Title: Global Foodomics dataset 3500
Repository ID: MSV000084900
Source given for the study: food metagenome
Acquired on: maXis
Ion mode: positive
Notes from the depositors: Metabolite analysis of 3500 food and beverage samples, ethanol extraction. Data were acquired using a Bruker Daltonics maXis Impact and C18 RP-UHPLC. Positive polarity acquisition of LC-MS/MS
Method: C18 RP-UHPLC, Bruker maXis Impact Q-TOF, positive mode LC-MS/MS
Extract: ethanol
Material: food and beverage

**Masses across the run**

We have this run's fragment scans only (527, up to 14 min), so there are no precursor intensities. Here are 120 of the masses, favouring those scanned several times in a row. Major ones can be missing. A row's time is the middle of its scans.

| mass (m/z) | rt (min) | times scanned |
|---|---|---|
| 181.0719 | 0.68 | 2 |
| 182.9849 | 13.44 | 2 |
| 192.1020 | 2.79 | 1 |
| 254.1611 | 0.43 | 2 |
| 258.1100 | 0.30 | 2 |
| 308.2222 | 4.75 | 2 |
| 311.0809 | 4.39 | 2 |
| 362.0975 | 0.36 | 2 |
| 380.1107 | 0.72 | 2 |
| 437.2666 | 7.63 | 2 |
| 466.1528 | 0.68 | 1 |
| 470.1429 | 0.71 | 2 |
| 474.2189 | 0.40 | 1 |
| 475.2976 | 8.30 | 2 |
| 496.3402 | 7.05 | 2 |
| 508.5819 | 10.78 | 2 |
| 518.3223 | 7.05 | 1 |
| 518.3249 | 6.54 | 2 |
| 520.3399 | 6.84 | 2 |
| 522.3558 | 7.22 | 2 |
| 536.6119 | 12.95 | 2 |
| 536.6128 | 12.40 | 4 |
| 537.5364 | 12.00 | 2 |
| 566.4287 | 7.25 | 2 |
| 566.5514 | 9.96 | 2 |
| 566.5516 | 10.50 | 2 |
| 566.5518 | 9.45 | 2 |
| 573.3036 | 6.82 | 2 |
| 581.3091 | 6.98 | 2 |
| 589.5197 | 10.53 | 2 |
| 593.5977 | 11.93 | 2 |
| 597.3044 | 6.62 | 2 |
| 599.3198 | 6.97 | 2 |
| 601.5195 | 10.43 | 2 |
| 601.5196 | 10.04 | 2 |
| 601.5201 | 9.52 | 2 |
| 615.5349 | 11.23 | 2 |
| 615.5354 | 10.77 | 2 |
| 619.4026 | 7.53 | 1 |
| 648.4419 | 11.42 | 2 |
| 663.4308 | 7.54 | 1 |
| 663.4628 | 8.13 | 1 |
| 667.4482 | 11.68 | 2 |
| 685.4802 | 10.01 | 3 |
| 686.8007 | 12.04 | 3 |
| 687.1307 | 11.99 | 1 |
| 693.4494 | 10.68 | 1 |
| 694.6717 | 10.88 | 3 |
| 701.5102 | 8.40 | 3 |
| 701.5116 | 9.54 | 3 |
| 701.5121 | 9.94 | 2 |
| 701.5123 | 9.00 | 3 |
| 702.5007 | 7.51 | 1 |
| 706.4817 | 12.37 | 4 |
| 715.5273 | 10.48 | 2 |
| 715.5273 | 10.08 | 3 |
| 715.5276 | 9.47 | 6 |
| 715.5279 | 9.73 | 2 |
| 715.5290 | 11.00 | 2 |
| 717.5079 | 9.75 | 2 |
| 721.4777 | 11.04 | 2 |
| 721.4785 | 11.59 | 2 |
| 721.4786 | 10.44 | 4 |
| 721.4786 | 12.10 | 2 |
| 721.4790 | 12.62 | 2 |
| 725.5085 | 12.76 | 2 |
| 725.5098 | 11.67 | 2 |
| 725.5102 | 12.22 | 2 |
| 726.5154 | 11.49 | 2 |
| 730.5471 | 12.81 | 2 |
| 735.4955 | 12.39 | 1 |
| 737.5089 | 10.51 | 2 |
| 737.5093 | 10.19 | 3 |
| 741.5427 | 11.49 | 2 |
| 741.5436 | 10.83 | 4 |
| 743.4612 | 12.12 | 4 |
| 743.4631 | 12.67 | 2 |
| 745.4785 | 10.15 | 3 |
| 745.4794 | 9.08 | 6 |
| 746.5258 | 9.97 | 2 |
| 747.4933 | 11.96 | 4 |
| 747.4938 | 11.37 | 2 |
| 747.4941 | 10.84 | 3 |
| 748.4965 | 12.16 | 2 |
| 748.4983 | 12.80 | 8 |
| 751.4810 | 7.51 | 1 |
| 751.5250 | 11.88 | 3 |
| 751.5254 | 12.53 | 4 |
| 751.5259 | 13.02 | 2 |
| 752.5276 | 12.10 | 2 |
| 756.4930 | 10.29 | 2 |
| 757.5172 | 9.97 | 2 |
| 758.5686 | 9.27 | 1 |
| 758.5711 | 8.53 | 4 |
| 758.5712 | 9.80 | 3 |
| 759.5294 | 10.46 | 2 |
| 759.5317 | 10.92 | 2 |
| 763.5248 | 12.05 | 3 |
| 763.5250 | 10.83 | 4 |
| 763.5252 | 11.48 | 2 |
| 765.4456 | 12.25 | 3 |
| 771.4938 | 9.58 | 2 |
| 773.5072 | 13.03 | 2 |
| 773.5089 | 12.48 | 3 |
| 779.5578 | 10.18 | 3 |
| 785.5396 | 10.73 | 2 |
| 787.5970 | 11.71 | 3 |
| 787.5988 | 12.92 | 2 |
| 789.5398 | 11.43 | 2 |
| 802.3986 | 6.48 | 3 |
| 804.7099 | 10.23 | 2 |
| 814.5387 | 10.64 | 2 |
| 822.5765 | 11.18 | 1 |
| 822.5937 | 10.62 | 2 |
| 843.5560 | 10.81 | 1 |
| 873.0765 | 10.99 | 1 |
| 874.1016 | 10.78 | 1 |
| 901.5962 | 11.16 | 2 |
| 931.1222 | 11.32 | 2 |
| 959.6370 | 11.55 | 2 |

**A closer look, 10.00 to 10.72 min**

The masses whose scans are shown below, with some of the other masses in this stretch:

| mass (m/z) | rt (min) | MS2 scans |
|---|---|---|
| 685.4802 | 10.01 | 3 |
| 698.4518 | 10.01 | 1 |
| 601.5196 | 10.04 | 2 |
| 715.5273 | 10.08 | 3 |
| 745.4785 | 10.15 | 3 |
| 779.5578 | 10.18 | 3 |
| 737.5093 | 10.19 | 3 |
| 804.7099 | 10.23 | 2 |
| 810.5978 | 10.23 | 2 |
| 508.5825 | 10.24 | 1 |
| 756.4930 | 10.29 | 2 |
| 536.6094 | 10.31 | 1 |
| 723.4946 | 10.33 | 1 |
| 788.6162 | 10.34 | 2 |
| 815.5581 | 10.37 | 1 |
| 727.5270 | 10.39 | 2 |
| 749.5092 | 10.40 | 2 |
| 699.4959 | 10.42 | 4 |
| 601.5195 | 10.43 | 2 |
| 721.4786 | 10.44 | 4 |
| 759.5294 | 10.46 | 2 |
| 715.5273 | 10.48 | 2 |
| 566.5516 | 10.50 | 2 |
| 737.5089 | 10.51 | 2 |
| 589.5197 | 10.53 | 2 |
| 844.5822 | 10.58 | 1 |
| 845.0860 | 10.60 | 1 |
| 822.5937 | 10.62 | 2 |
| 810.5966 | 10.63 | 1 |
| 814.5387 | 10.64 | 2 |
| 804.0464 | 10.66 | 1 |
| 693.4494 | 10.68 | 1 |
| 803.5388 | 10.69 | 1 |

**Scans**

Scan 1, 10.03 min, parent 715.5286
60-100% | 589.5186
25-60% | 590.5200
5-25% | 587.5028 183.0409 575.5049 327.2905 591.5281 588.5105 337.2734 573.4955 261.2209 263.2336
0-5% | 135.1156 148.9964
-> C40H76O8P+; most likely C40H75O8P as [M+H]+. No structure assigned. Class: Glycerophospholipids.
Assigned peaks: 183.0409 = C5H12O5P+; 261.2209 = C18H29O+; 327.2905 = C20H39O3+; 337.2734 = C21H37O3+; 575.5049 = C37H67O4+; 587.5028 = C38H67O4+; 589.5186 = C38H69O4+

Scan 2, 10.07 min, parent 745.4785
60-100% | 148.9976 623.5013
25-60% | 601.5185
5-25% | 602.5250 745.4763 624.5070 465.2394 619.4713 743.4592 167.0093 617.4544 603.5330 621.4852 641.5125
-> C41H71NaO8P+; most likely C41H71O8P as [M+Na]+. No structure assigned. Class: Glycerophospholipids. A better scan would help confirm this.
Assigned peaks: 148.9976 = C2H7NaO4P+; 603.5330 = C39H71O4+; 621.4852 = C39H66NaO4+; 623.5013 = C39H68NaO4+; 745.4763 = precursor

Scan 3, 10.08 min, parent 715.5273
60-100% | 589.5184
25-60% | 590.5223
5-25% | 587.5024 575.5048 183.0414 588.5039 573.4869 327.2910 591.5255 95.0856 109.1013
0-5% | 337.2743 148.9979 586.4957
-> C40H76O8P+; most likely C40H75O8P as [M+H]+. No structure assigned. Class: Glycerophospholipids.
Assigned peaks: 95.0856 = C7H11+; 109.1013 = C8H13+; 183.0414 = C5H12O5P+; 337.2743 = C21H37O3+; 573.4869 = C37H65O4+; 575.5048 = C37H67O4+; 587.5024 = C38H67O4+; 589.5184 = C38H69O4+

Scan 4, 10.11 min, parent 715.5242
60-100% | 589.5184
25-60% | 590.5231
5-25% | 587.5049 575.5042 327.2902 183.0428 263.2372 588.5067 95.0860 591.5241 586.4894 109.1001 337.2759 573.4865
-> C40H76O8P+; most likely C40H75O8P as [M+H]+. No structure assigned. Class: Glycerophospholipids.
Assigned peaks: 95.0860 = C7H11+; 263.2372 = C18H31O+; 327.2902 = C20H39O3+; 573.4865 = C37H65O4+; 575.5042 = C37H67O4+; 587.5049 = C38H67O4+; 589.5184 = C38H69O4+

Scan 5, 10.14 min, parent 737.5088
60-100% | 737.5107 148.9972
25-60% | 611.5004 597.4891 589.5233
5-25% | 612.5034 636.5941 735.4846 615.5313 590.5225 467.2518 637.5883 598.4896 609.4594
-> [M+Na]+ of C40H75O8P; a weak lead is CCCCCC=CCC=CCCCCCCCCCCCC(=O)OC(COC(=O)CCCCCCCCCCCC)COP(=O)(O)OCC or something close to it. Class: Glycerophospholipids.
Assigned peaks: 148.9972 = C2H7NaO4P+; 467.2518 = C23H41NaO6P+; 597.4891 = C39H65O4+; 609.4594 = C34H67NaO5P+; 615.5313 = C38H72NaO4+; 737.5107 = precursor

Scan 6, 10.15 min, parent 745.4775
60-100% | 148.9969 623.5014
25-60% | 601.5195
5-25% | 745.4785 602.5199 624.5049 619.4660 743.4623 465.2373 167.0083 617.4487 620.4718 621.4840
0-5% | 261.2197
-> C41H71NaO8P+; most likely C41H71O8P as [M+Na]+. No structure assigned. Class: Glycerophospholipids. A better scan would help confirm this.
Assigned peaks: 148.9969 = C2H7NaO4P+; 167.0083 = C2H9NaO5P+; 261.2197 = C16H30NaO+; 465.2373 = C23H39NaO6P+; 601.5195 = C39H69O4+; 621.4840 = C39H66NaO4+; 623.5014 = C39H68NaO4+; 745.4785 = precursor

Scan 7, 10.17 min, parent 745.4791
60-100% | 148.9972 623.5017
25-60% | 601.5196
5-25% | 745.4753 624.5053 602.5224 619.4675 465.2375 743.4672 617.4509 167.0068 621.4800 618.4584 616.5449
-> C41H71NaO8P+; most likely C41H71O8P as [M+Na]+. No structure assigned. Class: Glycerophospholipids. A better scan would help confirm this.
Assigned peaks: 148.9972 = C2H7NaO4P+; 465.2375 = C23H39NaO6P+; 601.5196 = C39H69O4+; 623.5017 = C39H68NaO4+; 745.4753 = precursor

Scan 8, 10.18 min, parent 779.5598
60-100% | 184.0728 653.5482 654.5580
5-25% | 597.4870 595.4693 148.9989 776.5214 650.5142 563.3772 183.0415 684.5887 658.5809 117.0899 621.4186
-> No formula scored well. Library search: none.

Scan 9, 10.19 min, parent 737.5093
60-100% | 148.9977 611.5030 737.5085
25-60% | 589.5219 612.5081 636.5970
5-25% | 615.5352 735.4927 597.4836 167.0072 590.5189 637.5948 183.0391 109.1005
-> [M+Na]+ of C40H75O8P; a weak lead is CCCCCC=CCC=CCCCCCCCCCCCC(=O)OC(COC(=O)CCCCCCCCCCCC)COP(=O)(O)OCC or something close to it. Class: Glycerophospholipids.
Assigned peaks: 109.1005 = C8H13+; 148.9977 = C2H7NaO4P+; 167.0072 = C2H9NaO5P+; 737.5085 = precursor

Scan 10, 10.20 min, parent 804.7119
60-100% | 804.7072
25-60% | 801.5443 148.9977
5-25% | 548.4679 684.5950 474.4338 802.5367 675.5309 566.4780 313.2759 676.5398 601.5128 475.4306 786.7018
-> Precursor loses H2O to 786.7018. No formula scored well. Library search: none.

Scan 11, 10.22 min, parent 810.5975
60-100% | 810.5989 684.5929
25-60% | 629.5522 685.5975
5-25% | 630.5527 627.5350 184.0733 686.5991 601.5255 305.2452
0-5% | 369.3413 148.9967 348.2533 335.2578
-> Composition C44H86NNaO8P+; not identified further. A better scan would help confirm this.
Assigned peaks: 148.9967 = C2H7NaO4P+; 305.2452 = C18H34NaO2+; 335.2578 = C21H35O3+; 348.2533 = C21H34NO3+; 627.5350 = C41H71O4+; 629.5522 = C41H73O4+; 810.5989 = precursor

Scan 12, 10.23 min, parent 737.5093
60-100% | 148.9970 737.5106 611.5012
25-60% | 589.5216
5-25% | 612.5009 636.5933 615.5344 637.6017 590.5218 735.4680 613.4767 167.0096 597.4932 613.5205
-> [M+Na]+ of C40H75O8P; a weak lead is CCCCCC=CCC=CCCCCCCCCCCCC(=O)OC(COC(=O)CCCCCCCCCCCC)COP(=O)(O)OCC or something close to it. Class: Glycerophospholipids.
Assigned peaks: 148.9970 = C2H7NaO4P+; 613.4767 = C39H66O3P+; 615.5344 = C38H72NaO4+; 737.5106 = precursor

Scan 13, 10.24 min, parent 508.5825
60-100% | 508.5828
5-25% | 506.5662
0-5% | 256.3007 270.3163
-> C35H74N+; most likely C35H73N as [M+H]+. No structure assigned.

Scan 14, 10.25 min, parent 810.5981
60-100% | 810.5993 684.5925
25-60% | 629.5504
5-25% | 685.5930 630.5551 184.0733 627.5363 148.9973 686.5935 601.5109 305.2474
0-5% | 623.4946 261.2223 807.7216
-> Best ion formula, uncertain: C44H86NNaO8P+. A better scan would help confirm this.
Assigned peaks: 148.9973 = C2H7NaO4P+; 261.2223 = C18H29O+; 305.2474 = C20H33O2+; 627.5363 = C41H71O4+; 684.5925 = C42H79NNaO4+; 810.5993 = precursor

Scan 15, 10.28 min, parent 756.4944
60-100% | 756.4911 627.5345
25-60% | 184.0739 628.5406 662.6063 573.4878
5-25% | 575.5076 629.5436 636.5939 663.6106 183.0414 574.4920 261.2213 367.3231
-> No formula scored well. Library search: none.

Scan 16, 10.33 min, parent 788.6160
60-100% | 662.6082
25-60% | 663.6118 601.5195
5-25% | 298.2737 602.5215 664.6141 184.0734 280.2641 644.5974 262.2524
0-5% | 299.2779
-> A weak lead: PC 36:1, C44H86NO8P, [M+H]+.
Assigned peaks: 184.0734 = C5H15NO4P+; 262.2524 = C18H32N+; 280.2641 = C18H34NO+; 298.2737 = C18H36NO2+; 644.5974 = C42H78NO3+; 662.6082 = C42H80NO4+

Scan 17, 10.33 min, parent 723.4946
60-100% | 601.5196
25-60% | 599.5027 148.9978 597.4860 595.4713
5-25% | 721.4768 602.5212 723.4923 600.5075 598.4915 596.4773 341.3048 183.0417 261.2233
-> C41H72O8P+; most likely C41H71O8P as [M+H]+. No structure assigned. Class: Glycerophospholipids. Another ion of the same compound would help confirm this.
Assigned peaks: 183.0417 = C5H12O5P+; 341.3048 = C21H41O3+; 599.5027 = C39H67O4+; 601.5196 = C39H69O4+; 723.4923 = precursor

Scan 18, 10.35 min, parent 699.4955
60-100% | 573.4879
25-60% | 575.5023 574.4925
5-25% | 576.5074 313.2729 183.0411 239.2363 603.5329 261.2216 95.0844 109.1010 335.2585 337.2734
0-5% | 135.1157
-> [M+H]+ of C39H71O8P; a weak lead is CCC=CCC=CCC=CCCCCCCCC(=O)OC(COC(=O)CCCCCCCCCCCCCCC)COP(=O)(O)OCC or something close to it. Class: Glycerophospholipids.
Assigned peaks: 109.1010 = C8H13+; 183.0411 = C5H12O5P+; 239.2363 = C16H31O+; 261.2216 = C18H29O+; 313.2729 = C19H37O3+; 335.2585 = C21H35O3+; 337.2734 = C21H37O3+; 573.4879 = C37H65O4+; 575.5023 = C37H67O4+; 603.5329 = C39H71O4+ (HO4P lost)

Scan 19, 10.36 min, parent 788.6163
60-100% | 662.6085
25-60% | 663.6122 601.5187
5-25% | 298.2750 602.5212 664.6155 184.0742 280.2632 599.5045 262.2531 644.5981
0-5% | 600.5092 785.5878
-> A weak lead: PC 36:1, C44H86NO8P, [M+H]+.
Assigned peaks: 184.0742 = C5H15NO4P+; 262.2531 = C18H32N+; 280.2632 = C18H34NO+; 298.2750 = C18H36NO2+; 600.5092 = C35H71NO4P+; 644.5981 = C42H78NO3+; 662.6085 = C42H80NO4+

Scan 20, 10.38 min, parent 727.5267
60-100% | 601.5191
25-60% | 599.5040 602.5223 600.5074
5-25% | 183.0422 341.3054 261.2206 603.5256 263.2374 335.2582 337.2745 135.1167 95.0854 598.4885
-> [M+H]+ of C41H75O8P; a weak lead is CCCCCC=CCC=CCCCCCCCC(=O)OC(COC(=O)CCCCCCCC=CCCCCCCCC)COP(=O)(O)OCC or something close to it.
Assigned peaks: 95.0854 = C7H11+; 135.1167 = C10H15+; 183.0422 = C5H12O5P+; 261.2206 = C18H29O+; 263.2374 = C18H31O+; 335.2582 = C21H35O3+; 337.2745 = C21H37O3+; 341.3054 = C21H41O3+; 599.5040 = C39H67O4+; 601.5191 = C39H69O4+

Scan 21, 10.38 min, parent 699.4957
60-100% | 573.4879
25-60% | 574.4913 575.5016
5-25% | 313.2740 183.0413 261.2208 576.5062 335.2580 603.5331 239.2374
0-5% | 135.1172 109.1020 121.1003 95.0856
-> [M+H]+ of C39H71O8P; a weak lead is CCC=CCC=CCC=CCCCCCCCC(=O)OC(COC(=O)CCCCCCCCCCCCCCC)COP(=O)(O)OCC or something close to it. Class: Glycerophospholipids.
Assigned peaks: 109.1020 = C8H13+; 135.1172 = C10H15+; 183.0413 = C5H12O5P+; 239.2374 = C16H31O+; 261.2208 = C18H29O+; 313.2740 = C19H37O3+; 335.2580 = C21H35O3+; 573.4879 = C37H65O4+; 575.5016 = C37H67O4+; 603.5331 = C39H71O4+ (HO4P lost)

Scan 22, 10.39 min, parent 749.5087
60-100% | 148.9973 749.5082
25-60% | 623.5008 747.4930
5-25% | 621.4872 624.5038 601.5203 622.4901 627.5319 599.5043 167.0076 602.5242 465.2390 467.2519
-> [M+Na]+ of C41H75O8P; a weak lead is CCCCCC=CCC=CCCCCCCCC(=O)OC(COC(=O)CCCCCCCC=CCCCCCCCC)COP(=O)(O)OCC or something close to it. Class: Glycerophospholipids.
Assigned peaks: 148.9973 = C2H7NaO4P+; 167.0076 = C2H9NaO5P+; 465.2390 = C23H39NaO6P+; 467.2519 = C23H41NaO6P+; 599.5043 = C39H67O4+; 601.5203 = C39H69O4+; 627.5319 = C39H72NaO4+; 749.5082 = precursor

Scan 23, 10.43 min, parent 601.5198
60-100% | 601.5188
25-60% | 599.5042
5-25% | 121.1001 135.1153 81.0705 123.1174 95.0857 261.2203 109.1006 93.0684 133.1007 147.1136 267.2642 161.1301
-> Ranked ion formulas (unconfirmed): C39H69O4+, score 0.60. The first would be C39H68O4 as [M+H]+. Assuming C39H69O4+: assigned ions: 261.2203 C18H29O+, 133.1007 C10H13+, 123.1174 C9H15+, 109.1006 C8H13+, 95.0857 C7H11+, 81.0705 C6H9+. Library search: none.

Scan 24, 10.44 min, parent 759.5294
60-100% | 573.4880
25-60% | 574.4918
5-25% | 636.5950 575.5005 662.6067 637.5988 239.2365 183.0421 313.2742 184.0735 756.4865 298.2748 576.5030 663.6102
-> Ranked ion formulas (unconfirmed): C40H76N2O9P+, score 0.10. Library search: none.

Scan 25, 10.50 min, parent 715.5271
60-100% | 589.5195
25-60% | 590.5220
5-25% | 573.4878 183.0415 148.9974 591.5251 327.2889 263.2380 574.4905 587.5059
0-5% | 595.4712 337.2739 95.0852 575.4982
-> C40H76O8P+; most likely C40H75O8P as [M+H]+. No structure assigned. Class: Glycerophospholipids.
Assigned peaks: 95.0852 = C7H11+; 183.0415 = C5H12O5P+; 327.2889 = C20H39O3+; 337.2739 = C21H37O3+; 573.4878 = C37H65O4+; 589.5195 = C38H69O4+

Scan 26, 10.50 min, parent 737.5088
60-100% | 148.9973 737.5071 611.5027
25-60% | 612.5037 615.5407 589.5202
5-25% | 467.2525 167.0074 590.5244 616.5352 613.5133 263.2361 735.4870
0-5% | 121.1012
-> Appears at about the same time as scan 25, and together they fit one molecule, C40H75O8P, as [M+H]+ there and [M+Na]+ here. [M+Na]+ of C40H75O8P; a weak lead is CCCCCC=CCC=CCCCCCCCCCCCC(=O)OC(COC(=O)CCCCCCCCCCCC)COP(=O)(O)OCC or something close to it. Class: Glycerophospholipids.
Assigned peaks: 121.1012 = C9H13+; 148.9973 = C2H7NaO4P+; 167.0074 = C2H9NaO5P+; 263.2361 = C18H31O+; 467.2525 = C23H41NaO6P+; 589.5202 = C38H69O4+; 737.5071 = precursor

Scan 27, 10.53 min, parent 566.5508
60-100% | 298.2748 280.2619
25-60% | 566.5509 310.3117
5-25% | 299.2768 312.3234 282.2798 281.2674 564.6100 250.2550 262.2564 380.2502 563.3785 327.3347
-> Composition C36H72NO3+; not identified further. A better scan would help confirm this.

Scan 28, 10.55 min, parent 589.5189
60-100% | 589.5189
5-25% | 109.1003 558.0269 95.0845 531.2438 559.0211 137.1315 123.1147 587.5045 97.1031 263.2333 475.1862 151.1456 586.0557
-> Best ion formula, uncertain: C38H69O4+.

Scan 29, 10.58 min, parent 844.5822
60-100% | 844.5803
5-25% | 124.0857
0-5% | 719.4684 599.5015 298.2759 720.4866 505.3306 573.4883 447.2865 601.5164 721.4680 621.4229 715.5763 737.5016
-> Best ion formula, uncertain: C47H84NNaO8P+.
Assigned peaks: 573.4883 = C37H65O4+; 737.5016 = C41H72NO8P+•; 844.5803 = precursor

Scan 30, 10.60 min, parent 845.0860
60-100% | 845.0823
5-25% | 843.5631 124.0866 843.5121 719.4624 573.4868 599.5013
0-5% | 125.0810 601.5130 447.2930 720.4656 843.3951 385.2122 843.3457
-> Small ions: 124.0866 C6H10N3+. No formula scored well. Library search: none.

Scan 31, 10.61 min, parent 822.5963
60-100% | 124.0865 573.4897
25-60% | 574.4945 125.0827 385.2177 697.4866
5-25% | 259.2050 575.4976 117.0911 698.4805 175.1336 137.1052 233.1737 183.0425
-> Best ion formula, uncertain: C45H86NNaO8P+.
Assigned peaks: 117.0911 = C6H13O2+; 175.1336 = C9H19O3+; 233.1737 = C12H25O4+; 259.2050 = C18H27O+; 573.4897 = C37H65O4+

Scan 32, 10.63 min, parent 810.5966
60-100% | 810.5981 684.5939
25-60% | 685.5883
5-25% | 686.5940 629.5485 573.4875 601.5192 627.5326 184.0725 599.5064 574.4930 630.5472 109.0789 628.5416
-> Best ion formula, uncertain: C44H86NNaO8P+. A better scan would help confirm this.
Assigned peaks: 601.5192 = C39H69O4+; 810.5981 = precursor

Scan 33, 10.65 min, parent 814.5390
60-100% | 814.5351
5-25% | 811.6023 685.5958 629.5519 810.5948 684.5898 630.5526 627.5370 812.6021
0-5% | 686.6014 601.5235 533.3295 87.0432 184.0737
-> Composition C47H77NO8P+; not identified further. A better scan would help confirm this.

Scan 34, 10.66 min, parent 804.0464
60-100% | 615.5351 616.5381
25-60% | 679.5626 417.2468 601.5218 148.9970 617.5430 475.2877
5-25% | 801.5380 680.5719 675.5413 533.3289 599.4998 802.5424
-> No formula scored well. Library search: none.

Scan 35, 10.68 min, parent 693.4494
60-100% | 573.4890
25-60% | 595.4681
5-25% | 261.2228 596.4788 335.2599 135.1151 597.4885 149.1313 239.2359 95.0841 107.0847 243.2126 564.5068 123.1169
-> Best ion formula, uncertain: C37H67NaO8P+. Another ion of the same compound would help confirm this.

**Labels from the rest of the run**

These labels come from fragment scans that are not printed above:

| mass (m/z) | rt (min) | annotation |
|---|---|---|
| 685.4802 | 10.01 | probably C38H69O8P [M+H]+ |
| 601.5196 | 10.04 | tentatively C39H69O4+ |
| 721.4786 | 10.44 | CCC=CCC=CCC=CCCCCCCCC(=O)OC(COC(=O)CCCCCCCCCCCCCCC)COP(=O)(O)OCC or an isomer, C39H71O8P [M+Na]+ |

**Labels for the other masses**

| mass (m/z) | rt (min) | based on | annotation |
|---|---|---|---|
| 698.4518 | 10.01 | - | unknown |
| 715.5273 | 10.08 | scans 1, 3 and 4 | probably C40H75O8P [M+H]+ |
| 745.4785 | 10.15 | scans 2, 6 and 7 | probably C41H71O8P [M+Na]+ |
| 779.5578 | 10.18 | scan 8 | unknown |
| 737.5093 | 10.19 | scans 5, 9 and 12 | tentatively CCCCCC=CCC=CCCCCCCCCCCCC(=O)OC(COC(=O)CCCCCCCCCCCC)COP(=O)(O)OCC or an isomer, C40H75O8P [M+Na]+ |
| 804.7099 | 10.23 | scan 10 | unknown |
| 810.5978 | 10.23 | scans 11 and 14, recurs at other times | probably C44H86NNaO8P+ (perhaps background, or a peak's tail) |
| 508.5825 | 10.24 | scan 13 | probably C35H73N [M+H]+ |
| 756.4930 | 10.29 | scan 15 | unknown |
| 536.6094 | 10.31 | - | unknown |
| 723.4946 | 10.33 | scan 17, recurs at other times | probably C41H71O8P [M+H]+ (perhaps background, or a peak's tail) |
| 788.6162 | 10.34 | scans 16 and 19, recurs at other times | tentatively PC 36:1, C44H86NO8P [M+H]+ (perhaps background, or a peak's tail) |
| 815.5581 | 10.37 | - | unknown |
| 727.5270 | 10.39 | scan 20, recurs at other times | tentatively CCCCCC=CCC=CCCCCCCCC(=O)OC(COC(=O)CCCCCCCC=CCCCCCCCC)COP(=O)(O)OCC or an isomer, C41H75O8P [M+H]+ (perhaps background, or a peak's tail) |
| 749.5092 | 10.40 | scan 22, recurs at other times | tentatively CCCCCC=CCC=CCCCCCCCC(=O)OC(COC(=O)CCCCCCCC=CCCCCCCCC)COP(=O)(O)OCC or an isomer, C41H75O8P [M+Na]+ (perhaps background, or a peak's tail) |
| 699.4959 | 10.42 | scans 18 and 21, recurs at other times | tentatively CCC=CCC=CCC=CCCCCCCCC(=O)OC(COC(=O)CCCCCCCCCCCCCCC)COP(=O)(O)OCC or an isomer, C39H71O8P [M+H]+ (perhaps background, or a peak's tail) |
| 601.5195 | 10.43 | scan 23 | unknown |
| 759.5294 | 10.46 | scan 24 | unknown |
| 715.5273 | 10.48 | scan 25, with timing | probably [M+H]+ of the molecule that gives 737.5089 (C40H75O8P) |
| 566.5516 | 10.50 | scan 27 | probably C36H72NO3+ |
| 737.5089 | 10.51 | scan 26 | tentatively CCCCCC=CCC=CCCCCCCCCCCCC(=O)OC(COC(=O)CCCCCCCCCCCC)COP(=O)(O)OCC or an isomer, C40H75O8P [M+Na]+ |
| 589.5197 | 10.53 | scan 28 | tentatively C38H69O4+ |
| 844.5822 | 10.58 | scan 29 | tentatively C47H84NNaO8P+ |
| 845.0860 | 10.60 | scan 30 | unknown |
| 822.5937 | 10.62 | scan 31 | tentatively C45H86NNaO8P+ |
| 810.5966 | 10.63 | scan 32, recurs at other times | tentatively C44H86NNaO8P+ (perhaps background, or a peak's tail) |
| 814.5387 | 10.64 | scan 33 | probably C47H77NO8P+ |
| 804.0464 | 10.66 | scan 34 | unknown |
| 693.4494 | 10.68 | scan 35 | tentatively C37H67NaO8P+ |
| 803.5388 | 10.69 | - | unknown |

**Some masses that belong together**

- At 10.51 min, 2 masses probably come from one molecule, tentatively CCCCCC=CCC=CCCCCCCCCCCCC(=O)OC(COC(=O)CCCCCCCCCCCC)COP(=O)(O)OCC or an isomer (C40H75O8P): 737.5089 [M+Na]+ and 715.5273 [M+H]+.